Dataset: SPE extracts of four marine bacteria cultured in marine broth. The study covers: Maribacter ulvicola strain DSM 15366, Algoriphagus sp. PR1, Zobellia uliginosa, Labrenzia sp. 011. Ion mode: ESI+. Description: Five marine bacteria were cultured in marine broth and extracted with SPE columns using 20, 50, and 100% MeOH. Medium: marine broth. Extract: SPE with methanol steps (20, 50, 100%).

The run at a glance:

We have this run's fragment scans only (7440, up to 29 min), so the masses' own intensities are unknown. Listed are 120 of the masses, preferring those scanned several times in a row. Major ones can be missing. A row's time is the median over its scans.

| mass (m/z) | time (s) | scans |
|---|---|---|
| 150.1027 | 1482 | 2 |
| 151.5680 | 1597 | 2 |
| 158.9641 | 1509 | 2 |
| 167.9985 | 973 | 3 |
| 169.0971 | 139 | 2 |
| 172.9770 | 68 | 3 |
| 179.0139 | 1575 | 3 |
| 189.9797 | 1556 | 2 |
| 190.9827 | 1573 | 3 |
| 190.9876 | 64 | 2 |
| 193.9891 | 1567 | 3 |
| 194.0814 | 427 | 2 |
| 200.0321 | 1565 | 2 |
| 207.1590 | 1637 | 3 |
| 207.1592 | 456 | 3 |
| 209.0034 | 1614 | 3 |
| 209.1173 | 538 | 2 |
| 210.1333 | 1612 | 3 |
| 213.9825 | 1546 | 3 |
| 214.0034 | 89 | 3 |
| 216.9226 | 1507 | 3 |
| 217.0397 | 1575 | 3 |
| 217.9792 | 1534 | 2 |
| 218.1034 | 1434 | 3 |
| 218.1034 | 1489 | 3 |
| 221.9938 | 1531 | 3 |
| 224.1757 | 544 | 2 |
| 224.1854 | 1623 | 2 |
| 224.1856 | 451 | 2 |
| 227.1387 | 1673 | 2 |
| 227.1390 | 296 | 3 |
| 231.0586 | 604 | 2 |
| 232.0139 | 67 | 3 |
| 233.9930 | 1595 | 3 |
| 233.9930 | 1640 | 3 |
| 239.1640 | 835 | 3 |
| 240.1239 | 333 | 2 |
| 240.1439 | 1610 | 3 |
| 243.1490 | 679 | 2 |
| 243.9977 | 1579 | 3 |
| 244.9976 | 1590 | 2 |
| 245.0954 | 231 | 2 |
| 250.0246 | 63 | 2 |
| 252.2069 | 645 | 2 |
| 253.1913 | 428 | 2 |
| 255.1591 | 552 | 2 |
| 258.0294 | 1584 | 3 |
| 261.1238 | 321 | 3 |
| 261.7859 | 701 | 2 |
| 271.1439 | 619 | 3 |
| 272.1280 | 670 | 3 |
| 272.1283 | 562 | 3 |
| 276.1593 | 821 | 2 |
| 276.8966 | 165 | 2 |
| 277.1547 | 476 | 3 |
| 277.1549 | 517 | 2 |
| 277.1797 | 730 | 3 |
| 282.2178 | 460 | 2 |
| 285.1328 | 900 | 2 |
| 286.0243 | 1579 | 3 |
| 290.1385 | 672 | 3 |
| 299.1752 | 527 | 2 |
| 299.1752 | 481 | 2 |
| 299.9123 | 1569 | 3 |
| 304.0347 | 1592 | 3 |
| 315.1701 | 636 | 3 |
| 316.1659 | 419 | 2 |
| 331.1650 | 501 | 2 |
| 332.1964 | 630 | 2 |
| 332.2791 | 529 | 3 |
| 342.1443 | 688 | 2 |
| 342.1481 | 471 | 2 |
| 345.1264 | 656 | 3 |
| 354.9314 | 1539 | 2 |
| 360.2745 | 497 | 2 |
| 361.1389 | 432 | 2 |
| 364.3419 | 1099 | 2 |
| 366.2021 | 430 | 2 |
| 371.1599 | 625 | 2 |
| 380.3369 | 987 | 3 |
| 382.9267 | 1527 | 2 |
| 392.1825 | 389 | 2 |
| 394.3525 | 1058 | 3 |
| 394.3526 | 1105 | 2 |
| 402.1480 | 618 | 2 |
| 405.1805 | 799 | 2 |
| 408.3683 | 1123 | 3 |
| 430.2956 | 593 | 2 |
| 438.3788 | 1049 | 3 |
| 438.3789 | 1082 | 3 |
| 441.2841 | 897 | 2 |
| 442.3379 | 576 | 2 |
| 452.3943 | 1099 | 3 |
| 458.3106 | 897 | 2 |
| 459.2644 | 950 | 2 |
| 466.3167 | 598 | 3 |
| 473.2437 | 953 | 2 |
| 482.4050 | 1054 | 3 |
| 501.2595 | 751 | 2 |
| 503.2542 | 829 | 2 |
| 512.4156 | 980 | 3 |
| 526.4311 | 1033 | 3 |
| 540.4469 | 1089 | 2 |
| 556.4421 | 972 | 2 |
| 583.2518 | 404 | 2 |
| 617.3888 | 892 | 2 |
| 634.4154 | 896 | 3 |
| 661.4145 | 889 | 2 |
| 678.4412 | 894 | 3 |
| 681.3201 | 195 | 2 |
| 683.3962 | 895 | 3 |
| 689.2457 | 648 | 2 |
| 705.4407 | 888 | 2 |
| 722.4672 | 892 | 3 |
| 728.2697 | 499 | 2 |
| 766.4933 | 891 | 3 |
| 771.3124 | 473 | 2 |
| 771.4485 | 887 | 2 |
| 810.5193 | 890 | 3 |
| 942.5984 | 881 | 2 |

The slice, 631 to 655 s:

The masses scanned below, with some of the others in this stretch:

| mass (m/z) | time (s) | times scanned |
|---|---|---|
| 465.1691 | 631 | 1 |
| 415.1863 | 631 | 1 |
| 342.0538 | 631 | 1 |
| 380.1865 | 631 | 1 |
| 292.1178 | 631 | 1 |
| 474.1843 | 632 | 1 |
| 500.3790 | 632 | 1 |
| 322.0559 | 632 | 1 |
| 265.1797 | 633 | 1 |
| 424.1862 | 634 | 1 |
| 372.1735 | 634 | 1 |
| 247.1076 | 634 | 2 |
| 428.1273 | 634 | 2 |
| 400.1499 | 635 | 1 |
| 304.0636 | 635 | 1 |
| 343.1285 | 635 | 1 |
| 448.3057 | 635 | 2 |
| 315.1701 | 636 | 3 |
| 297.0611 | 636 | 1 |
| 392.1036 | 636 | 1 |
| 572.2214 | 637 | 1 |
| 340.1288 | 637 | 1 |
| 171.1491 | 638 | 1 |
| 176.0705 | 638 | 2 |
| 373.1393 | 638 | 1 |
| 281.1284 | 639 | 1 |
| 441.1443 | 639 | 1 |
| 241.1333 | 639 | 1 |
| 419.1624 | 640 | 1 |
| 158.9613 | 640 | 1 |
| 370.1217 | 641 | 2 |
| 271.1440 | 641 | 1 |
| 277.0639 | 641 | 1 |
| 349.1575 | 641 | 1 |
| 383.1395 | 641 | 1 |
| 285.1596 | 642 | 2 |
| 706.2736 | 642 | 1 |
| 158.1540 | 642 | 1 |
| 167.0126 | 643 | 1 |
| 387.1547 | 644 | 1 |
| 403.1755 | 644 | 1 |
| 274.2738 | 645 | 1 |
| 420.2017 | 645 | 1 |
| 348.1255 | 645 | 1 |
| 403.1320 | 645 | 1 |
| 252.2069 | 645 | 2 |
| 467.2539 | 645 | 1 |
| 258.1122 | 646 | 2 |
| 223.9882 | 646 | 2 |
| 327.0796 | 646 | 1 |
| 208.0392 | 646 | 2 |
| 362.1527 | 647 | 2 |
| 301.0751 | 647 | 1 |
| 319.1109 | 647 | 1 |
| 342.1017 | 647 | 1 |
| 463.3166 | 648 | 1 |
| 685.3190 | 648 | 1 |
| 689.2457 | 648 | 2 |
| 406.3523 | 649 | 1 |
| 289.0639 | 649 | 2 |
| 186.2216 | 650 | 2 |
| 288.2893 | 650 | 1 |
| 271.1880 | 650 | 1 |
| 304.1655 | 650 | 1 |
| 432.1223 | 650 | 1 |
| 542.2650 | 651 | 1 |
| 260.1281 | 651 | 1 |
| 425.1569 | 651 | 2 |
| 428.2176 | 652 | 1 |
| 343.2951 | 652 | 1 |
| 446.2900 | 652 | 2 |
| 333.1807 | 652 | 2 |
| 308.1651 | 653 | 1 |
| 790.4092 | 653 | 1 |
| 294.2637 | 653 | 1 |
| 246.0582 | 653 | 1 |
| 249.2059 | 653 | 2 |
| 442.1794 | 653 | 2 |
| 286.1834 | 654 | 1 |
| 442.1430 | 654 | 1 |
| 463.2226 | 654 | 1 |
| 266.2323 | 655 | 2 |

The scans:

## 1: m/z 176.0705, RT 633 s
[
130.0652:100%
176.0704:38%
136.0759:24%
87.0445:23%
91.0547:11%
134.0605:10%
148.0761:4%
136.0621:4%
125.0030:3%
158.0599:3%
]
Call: C10H10NO2+; most likely C10H9NO2 as [M+H]+. No structure assigned. Estimated probability 0.96. Class: Indoles and derivatives.
Peak formulas, by exact mass: 87.0445 C4H7O2+ loss of C6H3N; 91.0547 C7H7+ loss of C3H3NO2; 130.0652 C9H8N+ loss of CH2O2; 134.0605 C8H8NO+ loss of C2H2O; 148.0761 C9H10NO+ loss of CO; 176.0704 C10H10NO2+ precursor

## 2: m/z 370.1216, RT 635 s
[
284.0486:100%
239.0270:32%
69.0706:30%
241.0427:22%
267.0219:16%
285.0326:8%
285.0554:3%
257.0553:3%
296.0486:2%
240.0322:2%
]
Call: Candidate ion formulas, none certain: C19H20N3O3S+ 0.87. If right, neutral C19H19N3O3S, [M+H]+. If C19H20N3O3S+: fragment formulas: 285.0326 C14H9N2O3S+, 284.0486 C14H10N3O2S+, 241.0427 C13H9N2OS+, 239.0270 C13H7N2OS+, 69.0706 C5H9+. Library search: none.

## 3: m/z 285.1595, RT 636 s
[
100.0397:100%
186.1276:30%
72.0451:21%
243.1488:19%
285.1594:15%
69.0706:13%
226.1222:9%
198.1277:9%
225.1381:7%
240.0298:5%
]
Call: C17H21N2O2+; most likely C17H20N2O2 as [M+H]+. No structure assigned. Estimated probability 0.86.
Peak formulas, by exact mass: 69.0706 C5H9+; 72.0451 C3H6NO+; 100.0397 C4H6NO2+; 186.1276 C13H16N+ loss of C4H5NO2; 198.1277 C14H16N+ loss of C3H5NO2; 225.1381 C15H17N2+ loss of C2H4O2; 226.1222 C15H16NO+ loss of C2H5NO; 243.1488 C15H19N2O+ loss of C2H2O; 285.1594 C17H21N2O2+ precursor

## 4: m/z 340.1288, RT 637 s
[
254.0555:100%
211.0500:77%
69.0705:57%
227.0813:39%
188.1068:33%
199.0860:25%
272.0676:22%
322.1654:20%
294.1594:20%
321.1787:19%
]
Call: C18H18N3O4+; most likely C18H17N3O4 as [M+H]+. No structure assigned. Estimated probability 0.72.
Peak formulas, by exact mass: 69.0705 C5H9+; 188.1068 C12H14NO+; 199.0860 C12H11N2O+; 211.0500 C12H7N2O2+; 227.0813 C13H11N2O2+; 254.0555 C13H8N3O3+ loss of C5H10O; 272.0676 C13H10N3O4+ loss of C5H8

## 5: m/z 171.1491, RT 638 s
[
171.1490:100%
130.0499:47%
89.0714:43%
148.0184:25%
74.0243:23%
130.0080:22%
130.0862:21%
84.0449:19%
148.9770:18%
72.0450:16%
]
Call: Ion formula probably C9H19N2O+. The call may need more than this one scan.

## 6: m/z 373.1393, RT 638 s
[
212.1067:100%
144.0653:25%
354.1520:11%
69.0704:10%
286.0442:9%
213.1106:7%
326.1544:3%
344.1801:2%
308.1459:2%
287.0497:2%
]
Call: By mass alone: 144.0653 C6H10NO3+, 69.0704 C5H9+. No confident formula. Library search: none.

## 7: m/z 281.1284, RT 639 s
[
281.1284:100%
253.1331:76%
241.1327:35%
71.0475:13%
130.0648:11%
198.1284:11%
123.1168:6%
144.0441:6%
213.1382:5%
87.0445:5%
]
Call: C17H17N2O2+; most likely C17H16N2O2 as [M+H]+. No structure assigned. Estimated probability 0.73.
Peak formulas, by exact mass: 87.0445 C4H7O2+; 130.0648 C9H8N+; 144.0441 C9H6NO+; 198.1284 C14H16N+ loss of C3HNO2; 253.1331 C16H17N2O+ loss of CO; 281.1284 C17H17N2O2+ precursor

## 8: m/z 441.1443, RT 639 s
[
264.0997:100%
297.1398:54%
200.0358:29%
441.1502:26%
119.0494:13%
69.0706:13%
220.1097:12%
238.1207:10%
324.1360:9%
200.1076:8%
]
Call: Candidate ion formulas, none certain: C26H21N2O5+ 0.57; C18H25N4O7S+ 0.21. If C26H21N2O5+: fragments: 297.1398 C21H17N2+, 200.1076 C13H14NO+, 119.0494 C8H7O+, 69.0706 C5H9+. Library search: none.

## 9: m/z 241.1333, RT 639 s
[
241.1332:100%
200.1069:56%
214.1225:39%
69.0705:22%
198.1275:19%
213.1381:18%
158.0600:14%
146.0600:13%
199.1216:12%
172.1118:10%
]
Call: Ion formula C15H17N2O+; adduct and structure open. Estimated probability 0.99.
Peak formulas, by exact mass: 69.0705 C5H9+; 146.0600 C9H8NO+ loss of C6H9N; 158.0600 C10H8NO+ loss of C5H9N; 172.1118 C12H14N+ loss of C3H3NO; 198.1275 C14H16N+ loss of HNCO; 200.1069 C13H14NO+ loss of C2H3N; 213.1381 C14H17N2+ loss of CO; 214.1225 C14H16NO+ loss of HCN; 241.1332 C15H17N2O+ precursor

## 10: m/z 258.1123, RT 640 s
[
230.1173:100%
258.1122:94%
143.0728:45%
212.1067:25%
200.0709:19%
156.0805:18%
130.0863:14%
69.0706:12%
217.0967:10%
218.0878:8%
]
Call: C15H16NO3+; most likely C15H15NO3 as [M+H]+. No structure assigned. Estimated probability 0.95.
Candidates for C15H15NO3 [M+H]+, with the chance of each: 3-(3-formyl-2,5-dimethylpyrrol-1-yl)-4-methylbenzoic acid, Cc1ccc(C(=O)O)cc1-n1c(C)cc(C=O)c1C: 0.36; not listed: 0.64
Peak formulas, by exact mass: 69.0706 C5H9+; 143.0728 C10H9N+•; 156.0805 C11H10N+; 200.0709 C12H10NO2+ loss of C3H6O; 212.1067 C14H14NO+ loss of CH2O2; 230.1173 C14H16NO2+ loss of CO; 258.1122 C15H16NO3+ precursor

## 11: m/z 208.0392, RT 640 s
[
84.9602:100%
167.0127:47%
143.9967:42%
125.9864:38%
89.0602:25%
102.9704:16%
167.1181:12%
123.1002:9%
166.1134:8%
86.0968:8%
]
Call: Reads as calcium adduct ion (CaC7H10N3O2+). Estimated probability 0.59.

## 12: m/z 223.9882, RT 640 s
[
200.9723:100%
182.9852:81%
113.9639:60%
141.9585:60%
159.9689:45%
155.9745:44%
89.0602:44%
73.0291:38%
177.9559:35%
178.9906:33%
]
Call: Reads as inorganic or metal-containing ion. Estimated probability 0.80.

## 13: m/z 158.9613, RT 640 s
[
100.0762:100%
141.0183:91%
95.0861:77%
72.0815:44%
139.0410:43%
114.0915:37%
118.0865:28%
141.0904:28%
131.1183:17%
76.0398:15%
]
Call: No confident formula. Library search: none.

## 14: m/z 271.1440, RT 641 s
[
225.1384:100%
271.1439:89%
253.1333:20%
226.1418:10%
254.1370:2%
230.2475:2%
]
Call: C16H19N2O2+; most likely C16H18N2O2 as [M+H]+. No structure assigned. Estimated probability 0.92.
Peak formulas, by exact mass: 225.1384 C15H17N2+ loss of CH2O2; 253.1333 C16H17N2O+ loss of H2O; 271.1439 C16H19N2O2+ precursor

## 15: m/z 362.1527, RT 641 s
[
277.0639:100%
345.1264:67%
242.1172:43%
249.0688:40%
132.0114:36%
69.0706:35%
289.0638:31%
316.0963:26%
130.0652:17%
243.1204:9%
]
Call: Reads as metal adduct ion. Estimated probability 0.51.

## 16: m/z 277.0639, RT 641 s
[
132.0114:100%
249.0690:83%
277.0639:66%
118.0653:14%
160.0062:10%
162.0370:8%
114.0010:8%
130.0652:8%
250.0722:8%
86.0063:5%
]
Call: Ion formula C13H13N2O3S+; adduct and structure open. Estimated probability 0.99.
Peak formulas, by exact mass: 86.0063 C3H4NS+; 114.0010 C4H4NOS+; 118.0653 C8H8N+; 130.0652 C9H8N+; 132.0114 C4H6NO2S+; 160.0062 C5H6NO3S+; 162.0370 C9H8NS+; 249.0690 C12H13N2O2S+ loss of CO; 277.0639 C13H13N2O3S+ precursor

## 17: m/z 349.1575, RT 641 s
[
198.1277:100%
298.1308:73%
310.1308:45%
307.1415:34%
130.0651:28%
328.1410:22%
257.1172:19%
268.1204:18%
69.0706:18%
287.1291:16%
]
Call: By mass alone: 130.0651 C9H8N+, 69.0706 C5H9+. No confident formula. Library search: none.

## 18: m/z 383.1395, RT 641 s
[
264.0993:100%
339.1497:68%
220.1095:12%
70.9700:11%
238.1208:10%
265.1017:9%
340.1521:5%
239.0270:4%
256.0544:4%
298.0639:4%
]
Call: Ion formula probably C24H19N2O3+.

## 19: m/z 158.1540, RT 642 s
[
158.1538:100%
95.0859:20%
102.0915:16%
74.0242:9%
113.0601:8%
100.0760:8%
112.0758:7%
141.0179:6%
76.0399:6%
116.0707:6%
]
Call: C9H20NO+; most likely C9H19NO as [M+H]+. No structure assigned.

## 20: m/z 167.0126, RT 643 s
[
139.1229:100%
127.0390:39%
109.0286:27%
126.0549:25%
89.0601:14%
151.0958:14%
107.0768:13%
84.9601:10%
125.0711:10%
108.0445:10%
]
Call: No confident formula. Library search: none.

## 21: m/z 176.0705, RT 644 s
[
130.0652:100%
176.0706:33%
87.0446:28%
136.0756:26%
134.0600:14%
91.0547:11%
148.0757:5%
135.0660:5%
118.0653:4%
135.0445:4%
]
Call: C10H10NO2+; most likely C10H9NO2 as [M+H]+. No structure assigned. Estimated probability 0.96.
Peak formulas, by exact mass: 87.0446 C4H7O2+ loss of C6H3N; 91.0547 C7H7+ loss of C3H3NO2; 118.0653 C8H8N+ loss of C2H2O2; 130.0652 C9H8N+ loss of CH2O2; 134.0600 C8H8NO+ loss of C2H2O; 148.0757 C9H10NO+ loss of CO; 176.0706 C10H10NO2+ precursor

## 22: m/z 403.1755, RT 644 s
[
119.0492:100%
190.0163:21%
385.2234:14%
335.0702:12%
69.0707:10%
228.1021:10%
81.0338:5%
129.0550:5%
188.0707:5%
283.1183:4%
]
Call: Ion formula probably C22H27O7+. Estimated probability 0.58.
Peak formulas, by exact mass: 69.0707 C5H9+; 81.0338 C5H5O+; 119.0492 C8H7O+; 129.0550 C6H9O3+

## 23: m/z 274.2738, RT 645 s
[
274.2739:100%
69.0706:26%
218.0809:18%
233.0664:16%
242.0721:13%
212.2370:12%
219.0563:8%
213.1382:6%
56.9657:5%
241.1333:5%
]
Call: Ion formula C16H36NO2+; adduct and structure open.

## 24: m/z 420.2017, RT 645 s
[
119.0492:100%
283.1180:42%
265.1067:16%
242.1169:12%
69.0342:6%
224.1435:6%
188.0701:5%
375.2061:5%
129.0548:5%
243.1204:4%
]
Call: C22H30NO7+; most likely C22H26O7 as [M+NH4]+. No structure assigned. Estimated probability 0.95.
Peak formulas, by exact mass: 69.0342 C4H5O+; 119.0492 C8H7O+; 129.0548 C6H9O3+; 188.0701 C11H10NO2+; 224.1435 C16H18N+; 242.1169 C15H16NO2+; 265.1067 C14H17O5+; 283.1180 C14H19O6+

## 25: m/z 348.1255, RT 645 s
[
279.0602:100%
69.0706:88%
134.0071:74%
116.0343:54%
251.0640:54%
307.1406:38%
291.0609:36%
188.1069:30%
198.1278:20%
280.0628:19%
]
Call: By mass alone: 116.0343 C4H6NO3+, 69.0706 C5H9+. No confident formula. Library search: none.

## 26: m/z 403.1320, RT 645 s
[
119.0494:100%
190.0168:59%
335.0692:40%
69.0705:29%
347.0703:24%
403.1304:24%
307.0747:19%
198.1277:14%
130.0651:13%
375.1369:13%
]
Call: Precursor loses CO to 375.1369, C4H8 to 347.0703, C5H8 to 335.0692. By mass alone: 130.0651 C9H8N+, 69.0705 C5H9+. Candidate ion formulas, none certain: C20H23N2O5S+ 0.47. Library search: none.

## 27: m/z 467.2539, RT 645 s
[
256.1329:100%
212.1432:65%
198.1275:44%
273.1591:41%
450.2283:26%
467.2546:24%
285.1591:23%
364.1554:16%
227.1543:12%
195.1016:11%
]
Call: Ion formula probably C27H35N2O5+. Estimated probability 0.88.
Peak formulas, by exact mass: 195.1016 C11H15O3+; 198.1275 C14H16N+; 212.1432 C15H18N+; 227.1543 C15H19N2+; 256.1329 C16H18NO2+; 273.1591 C16H21N2O2+; 285.1591 C17H21N2O2+; 364.1554 C22H22NO4+; 450.2283 C27H32NO5+ loss of NH3; 467.2546 C27H35N2O5+ precursor

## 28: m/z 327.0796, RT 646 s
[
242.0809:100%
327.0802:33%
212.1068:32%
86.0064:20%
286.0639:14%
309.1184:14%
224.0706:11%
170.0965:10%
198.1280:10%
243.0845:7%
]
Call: Candidate ion formulas, none certain: C17H15N2O3S+ 0.67. If right, neutral C17H14N2O3S, [M+H]+. If C17H15N2O3S+: fragment formulas: 242.0809 C14H12NO3+, 224.0706 C14H10NO2+, 212.1068 C14H14NO+, 170.0965 C12H12N+, 86.0064 C3H4NS+. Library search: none.

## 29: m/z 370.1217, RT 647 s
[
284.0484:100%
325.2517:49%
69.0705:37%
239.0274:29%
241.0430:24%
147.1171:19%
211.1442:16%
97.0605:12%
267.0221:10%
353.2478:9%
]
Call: By mass alone: 147.1171 C11H15+, 69.0705 C5H9+. No confident formula. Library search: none.

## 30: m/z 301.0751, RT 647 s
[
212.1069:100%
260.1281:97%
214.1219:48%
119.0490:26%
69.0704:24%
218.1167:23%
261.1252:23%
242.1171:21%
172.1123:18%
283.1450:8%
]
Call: By mass alone: 69.0704 C5H9+. No confident formula. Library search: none.

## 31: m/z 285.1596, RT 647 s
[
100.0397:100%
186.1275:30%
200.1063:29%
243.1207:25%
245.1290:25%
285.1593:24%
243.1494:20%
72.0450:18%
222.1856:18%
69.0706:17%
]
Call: C17H21N2O2+; most likely C17H20N2O2 as [M+H]+. No structure assigned. Estimated probability 0.84.
Peak formulas, by exact mass: 69.0706 C5H9+; 72.0450 C3H6NO+; 100.0397 C4H6NO2+; 186.1275 C13H16N+ loss of C4H5NO2; 200.1063 C13H14NO+ loss of C4H7NO; 243.1494 C15H19N2O+ loss of C2H2O; 245.1290 C14H17N2O2+ loss of C3H4; 285.1593 C17H21N2O2+ precursor

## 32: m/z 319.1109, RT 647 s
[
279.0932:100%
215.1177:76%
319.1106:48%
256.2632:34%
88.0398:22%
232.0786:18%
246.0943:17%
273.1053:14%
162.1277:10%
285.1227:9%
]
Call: Ion formula probably C16H19N2O3S+. Estimated probability 0.58.
Peak formulas, by exact mass: 88.0398 C3H6NO2+; 162.1277 C11H16N+; 215.1177 C13H15N2O+; 232.0786 C13H14NOS+ loss of C3H5NO2; 246.0943 C14H16NOS+ loss of C2H3NO2; 273.1053 C15H17N2OS+ loss of CH2O2; 279.0932 C14H17NO3S+•; 285.1227 C16H17N2O3+ loss of H2S; 319.1106 C16H19N2O3S+ precursor

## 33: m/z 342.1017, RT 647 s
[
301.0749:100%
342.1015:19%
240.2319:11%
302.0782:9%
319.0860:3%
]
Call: Candidate ion formulas, none certain: C17H22Cl2NO2+ 0.13. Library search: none.

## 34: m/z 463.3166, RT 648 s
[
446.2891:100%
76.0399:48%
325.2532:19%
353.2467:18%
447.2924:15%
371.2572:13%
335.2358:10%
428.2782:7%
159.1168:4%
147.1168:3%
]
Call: C26H43N2O5+; most likely C26H39NO5 as [M+NH4]+. No structure assigned. Estimated probability 0.99. Class: Steroids and steroid derivatives.
Candidates for C26H39NO5 [M+NH4]+, with the chance of each: CC(CCC(=O)NCC(=O)O)C1CCC2C3C(=O)CC4CC(=O)CCC4(C)C3CCC12C (in silico): 0.09; CC(CCC(=O)NCC(=O)O)C1CCC2C3CCC4CC(=O)CCC4(C)C3C(=O)CC12C (in silico): 0.03; not listed: 0.88
Peak formulas, by exact mass: 76.0399 C2H6NO2+; 325.2532 C23H33O+; 335.2358 C24H31O+; 353.2467 C24H33O2+; 371.2572 C24H35O3+ loss of C2H8N2O2; 428.2782 C26H38NO4+ loss of H2O + NH3; 446.2891 C26H40NO5+ loss of NH3

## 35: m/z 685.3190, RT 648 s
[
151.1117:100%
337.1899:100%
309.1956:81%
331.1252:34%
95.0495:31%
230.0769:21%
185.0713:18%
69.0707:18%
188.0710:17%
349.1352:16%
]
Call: Ion formula probably C33H45N6O10+. Estimated probability 0.62.
Peak formulas, by exact mass: 69.0707 C5H9+; 95.0495 C6H7O+; 151.1117 C10H15O+; 185.0713 C11H9N2O+; 188.0710 C11H10NO2+; 230.0769 C8H12N3O5+; 309.1956 C20H25N2O+; 331.1252 C12H19N4O7+; 337.1899 C21H25N2O2+

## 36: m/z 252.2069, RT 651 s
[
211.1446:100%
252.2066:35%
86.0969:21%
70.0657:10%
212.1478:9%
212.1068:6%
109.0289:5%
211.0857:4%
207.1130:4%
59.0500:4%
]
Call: By mass alone: 86.0969 C5H12N+, 70.0657 C4H8N+. No confident formula. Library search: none.

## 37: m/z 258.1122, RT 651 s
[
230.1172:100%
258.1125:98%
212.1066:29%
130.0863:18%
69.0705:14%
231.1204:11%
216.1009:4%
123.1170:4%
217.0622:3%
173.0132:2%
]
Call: C15H16NO3+; most likely C15H15NO3 as [M+H]+. No structure assigned. Estimated probability 0.72.
Peak formulas, by exact mass: 69.0705 C5H9+; 212.1066 C14H14NO+ loss of CH2O2; 216.1009 C13H14NO2+ loss of C2H2O; 230.1172 C14H16NO2+ loss of CO; 258.1125 C15H16NO3+ precursor

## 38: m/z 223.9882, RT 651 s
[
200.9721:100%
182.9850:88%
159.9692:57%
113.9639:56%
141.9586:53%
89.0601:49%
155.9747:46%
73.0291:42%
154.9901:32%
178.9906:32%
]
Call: Reads as inorganic or metal-containing ion. Estimated probability 0.80.

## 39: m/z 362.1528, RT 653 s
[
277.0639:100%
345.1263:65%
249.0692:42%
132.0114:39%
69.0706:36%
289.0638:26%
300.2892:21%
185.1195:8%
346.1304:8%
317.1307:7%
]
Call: Reads as metal adduct ion. Estimated probability 0.51.

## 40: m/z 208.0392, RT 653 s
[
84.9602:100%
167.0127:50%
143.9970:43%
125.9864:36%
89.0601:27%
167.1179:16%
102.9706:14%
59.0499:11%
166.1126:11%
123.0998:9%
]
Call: Reads as calcium adduct ion (CaC7H10N3O2+). Estimated probability 0.59.

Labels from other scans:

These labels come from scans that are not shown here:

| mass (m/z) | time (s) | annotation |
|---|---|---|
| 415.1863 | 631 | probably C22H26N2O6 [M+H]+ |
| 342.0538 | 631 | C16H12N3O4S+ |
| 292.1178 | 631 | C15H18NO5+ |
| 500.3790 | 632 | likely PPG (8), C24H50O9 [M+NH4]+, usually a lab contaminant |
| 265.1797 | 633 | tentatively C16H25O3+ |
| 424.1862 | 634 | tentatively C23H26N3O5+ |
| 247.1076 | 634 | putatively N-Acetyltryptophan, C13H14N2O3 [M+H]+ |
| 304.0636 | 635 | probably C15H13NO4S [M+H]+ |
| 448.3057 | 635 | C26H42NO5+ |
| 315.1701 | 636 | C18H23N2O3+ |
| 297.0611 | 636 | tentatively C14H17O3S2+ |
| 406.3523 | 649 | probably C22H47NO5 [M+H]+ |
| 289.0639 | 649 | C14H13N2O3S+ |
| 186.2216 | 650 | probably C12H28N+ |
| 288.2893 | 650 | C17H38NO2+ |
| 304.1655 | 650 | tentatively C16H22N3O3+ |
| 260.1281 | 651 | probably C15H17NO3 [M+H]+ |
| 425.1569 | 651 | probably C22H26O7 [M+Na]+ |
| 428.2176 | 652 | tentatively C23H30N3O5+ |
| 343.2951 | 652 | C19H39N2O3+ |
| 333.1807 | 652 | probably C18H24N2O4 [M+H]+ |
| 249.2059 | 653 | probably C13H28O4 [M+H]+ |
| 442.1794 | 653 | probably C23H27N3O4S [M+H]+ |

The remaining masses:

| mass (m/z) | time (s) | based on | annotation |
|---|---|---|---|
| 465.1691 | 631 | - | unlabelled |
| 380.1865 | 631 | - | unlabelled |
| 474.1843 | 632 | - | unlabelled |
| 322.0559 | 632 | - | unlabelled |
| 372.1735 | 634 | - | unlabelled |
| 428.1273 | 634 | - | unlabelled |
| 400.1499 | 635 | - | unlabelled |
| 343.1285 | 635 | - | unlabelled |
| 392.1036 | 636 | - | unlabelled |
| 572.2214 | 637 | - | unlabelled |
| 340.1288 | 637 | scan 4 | probably C18H17N3O4 [M+H]+ |
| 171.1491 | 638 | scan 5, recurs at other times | tentatively C9H19N2O+ (perhaps background, or a peak's tail) |
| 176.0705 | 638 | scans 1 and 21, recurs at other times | probably C10H9NO2 [M+H]+ (perhaps background, or a peak's tail) |
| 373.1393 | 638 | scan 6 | unlabelled |
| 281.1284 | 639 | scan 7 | probably C17H16N2O2 [M+H]+ |
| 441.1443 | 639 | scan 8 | unlabelled |
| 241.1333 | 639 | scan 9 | C15H17N2O+ |
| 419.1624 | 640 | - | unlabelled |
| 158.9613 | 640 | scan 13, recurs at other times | unlabelled (perhaps background, or a peak's tail) |
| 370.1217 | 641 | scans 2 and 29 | unlabelled |
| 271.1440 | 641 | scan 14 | probably C16H18N2O2 [M+H]+ |
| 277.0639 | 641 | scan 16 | C13H13N2O3S+ |
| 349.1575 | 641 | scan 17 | unlabelled |
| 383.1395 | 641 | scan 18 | tentatively C24H19N2O3+ |
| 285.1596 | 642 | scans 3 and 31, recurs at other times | probably C17H20N2O2 [M+H]+ (perhaps background, or a peak's tail) |
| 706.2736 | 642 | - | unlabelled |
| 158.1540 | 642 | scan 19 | probably C9H19NO [M+H]+ |
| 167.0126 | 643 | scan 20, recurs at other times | unlabelled (perhaps background, or a peak's tail) |
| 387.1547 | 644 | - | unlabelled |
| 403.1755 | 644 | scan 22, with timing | probably [M+H]+ of the molecule that gives 420.2017 (C22H26O7) |
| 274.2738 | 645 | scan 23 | probably C16H36NO2+ |
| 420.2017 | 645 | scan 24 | probably C22H26O7 [M+NH4]+ |
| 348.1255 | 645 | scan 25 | unlabelled |
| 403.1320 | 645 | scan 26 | unlabelled |
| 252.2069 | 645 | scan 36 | unlabelled |
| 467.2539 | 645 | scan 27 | tentatively C27H35N2O5+ |
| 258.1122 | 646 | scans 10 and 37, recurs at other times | probably C15H15NO3 [M+H]+ (perhaps background, or a peak's tail) |
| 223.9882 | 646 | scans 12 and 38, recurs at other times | probably an inorganic or metal-containing ion (perhaps background, or a peak's tail) |
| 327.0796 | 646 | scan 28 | unlabelled |
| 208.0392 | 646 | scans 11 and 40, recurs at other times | probably a calcium adduct ion (perhaps background, or a peak's tail) |
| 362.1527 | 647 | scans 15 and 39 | probably a metal adduct ion |
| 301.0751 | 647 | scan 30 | unlabelled |
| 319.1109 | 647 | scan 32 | tentatively C16H19N2O3S+ |
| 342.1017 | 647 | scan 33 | unlabelled |
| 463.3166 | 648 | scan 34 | probably C26H39NO5 [M+NH4]+ |
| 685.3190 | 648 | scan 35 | tentatively C33H45N6O10+ |
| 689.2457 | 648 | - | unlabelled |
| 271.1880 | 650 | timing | probably [M+Na]+ of the molecule that gives 249.2059 (C13H28O4) |
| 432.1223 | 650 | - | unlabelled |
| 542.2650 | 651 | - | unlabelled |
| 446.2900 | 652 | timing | probably [M+H]+ of the molecule that gives 463.3166 (C26H39NO5) |
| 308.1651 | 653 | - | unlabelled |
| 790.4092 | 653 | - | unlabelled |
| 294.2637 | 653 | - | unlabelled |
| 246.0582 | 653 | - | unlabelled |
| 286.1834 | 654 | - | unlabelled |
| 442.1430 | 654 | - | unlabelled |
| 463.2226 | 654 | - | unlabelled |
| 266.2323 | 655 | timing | probably [M+NH4]+ of the molecule that gives 249.2059 (C13H28O4) |

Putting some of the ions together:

- At 645 s, 2 masses probably come from one molecule, C22H26O7: 420.2017 [M+NH4]+ and 403.1755 [M+H]+.
- At 648 s, 2 masses probably come from one molecule, C26H39NO5: 463.3166 [M+NH4]+ and 446.2900 [M+H]+.
- At 653 s, 3 masses probably come from one molecule, C13H28O4: 249.2059 [M+H]+, 271.1880 [M+Na]+ and 266.2323 [M+NH4]+.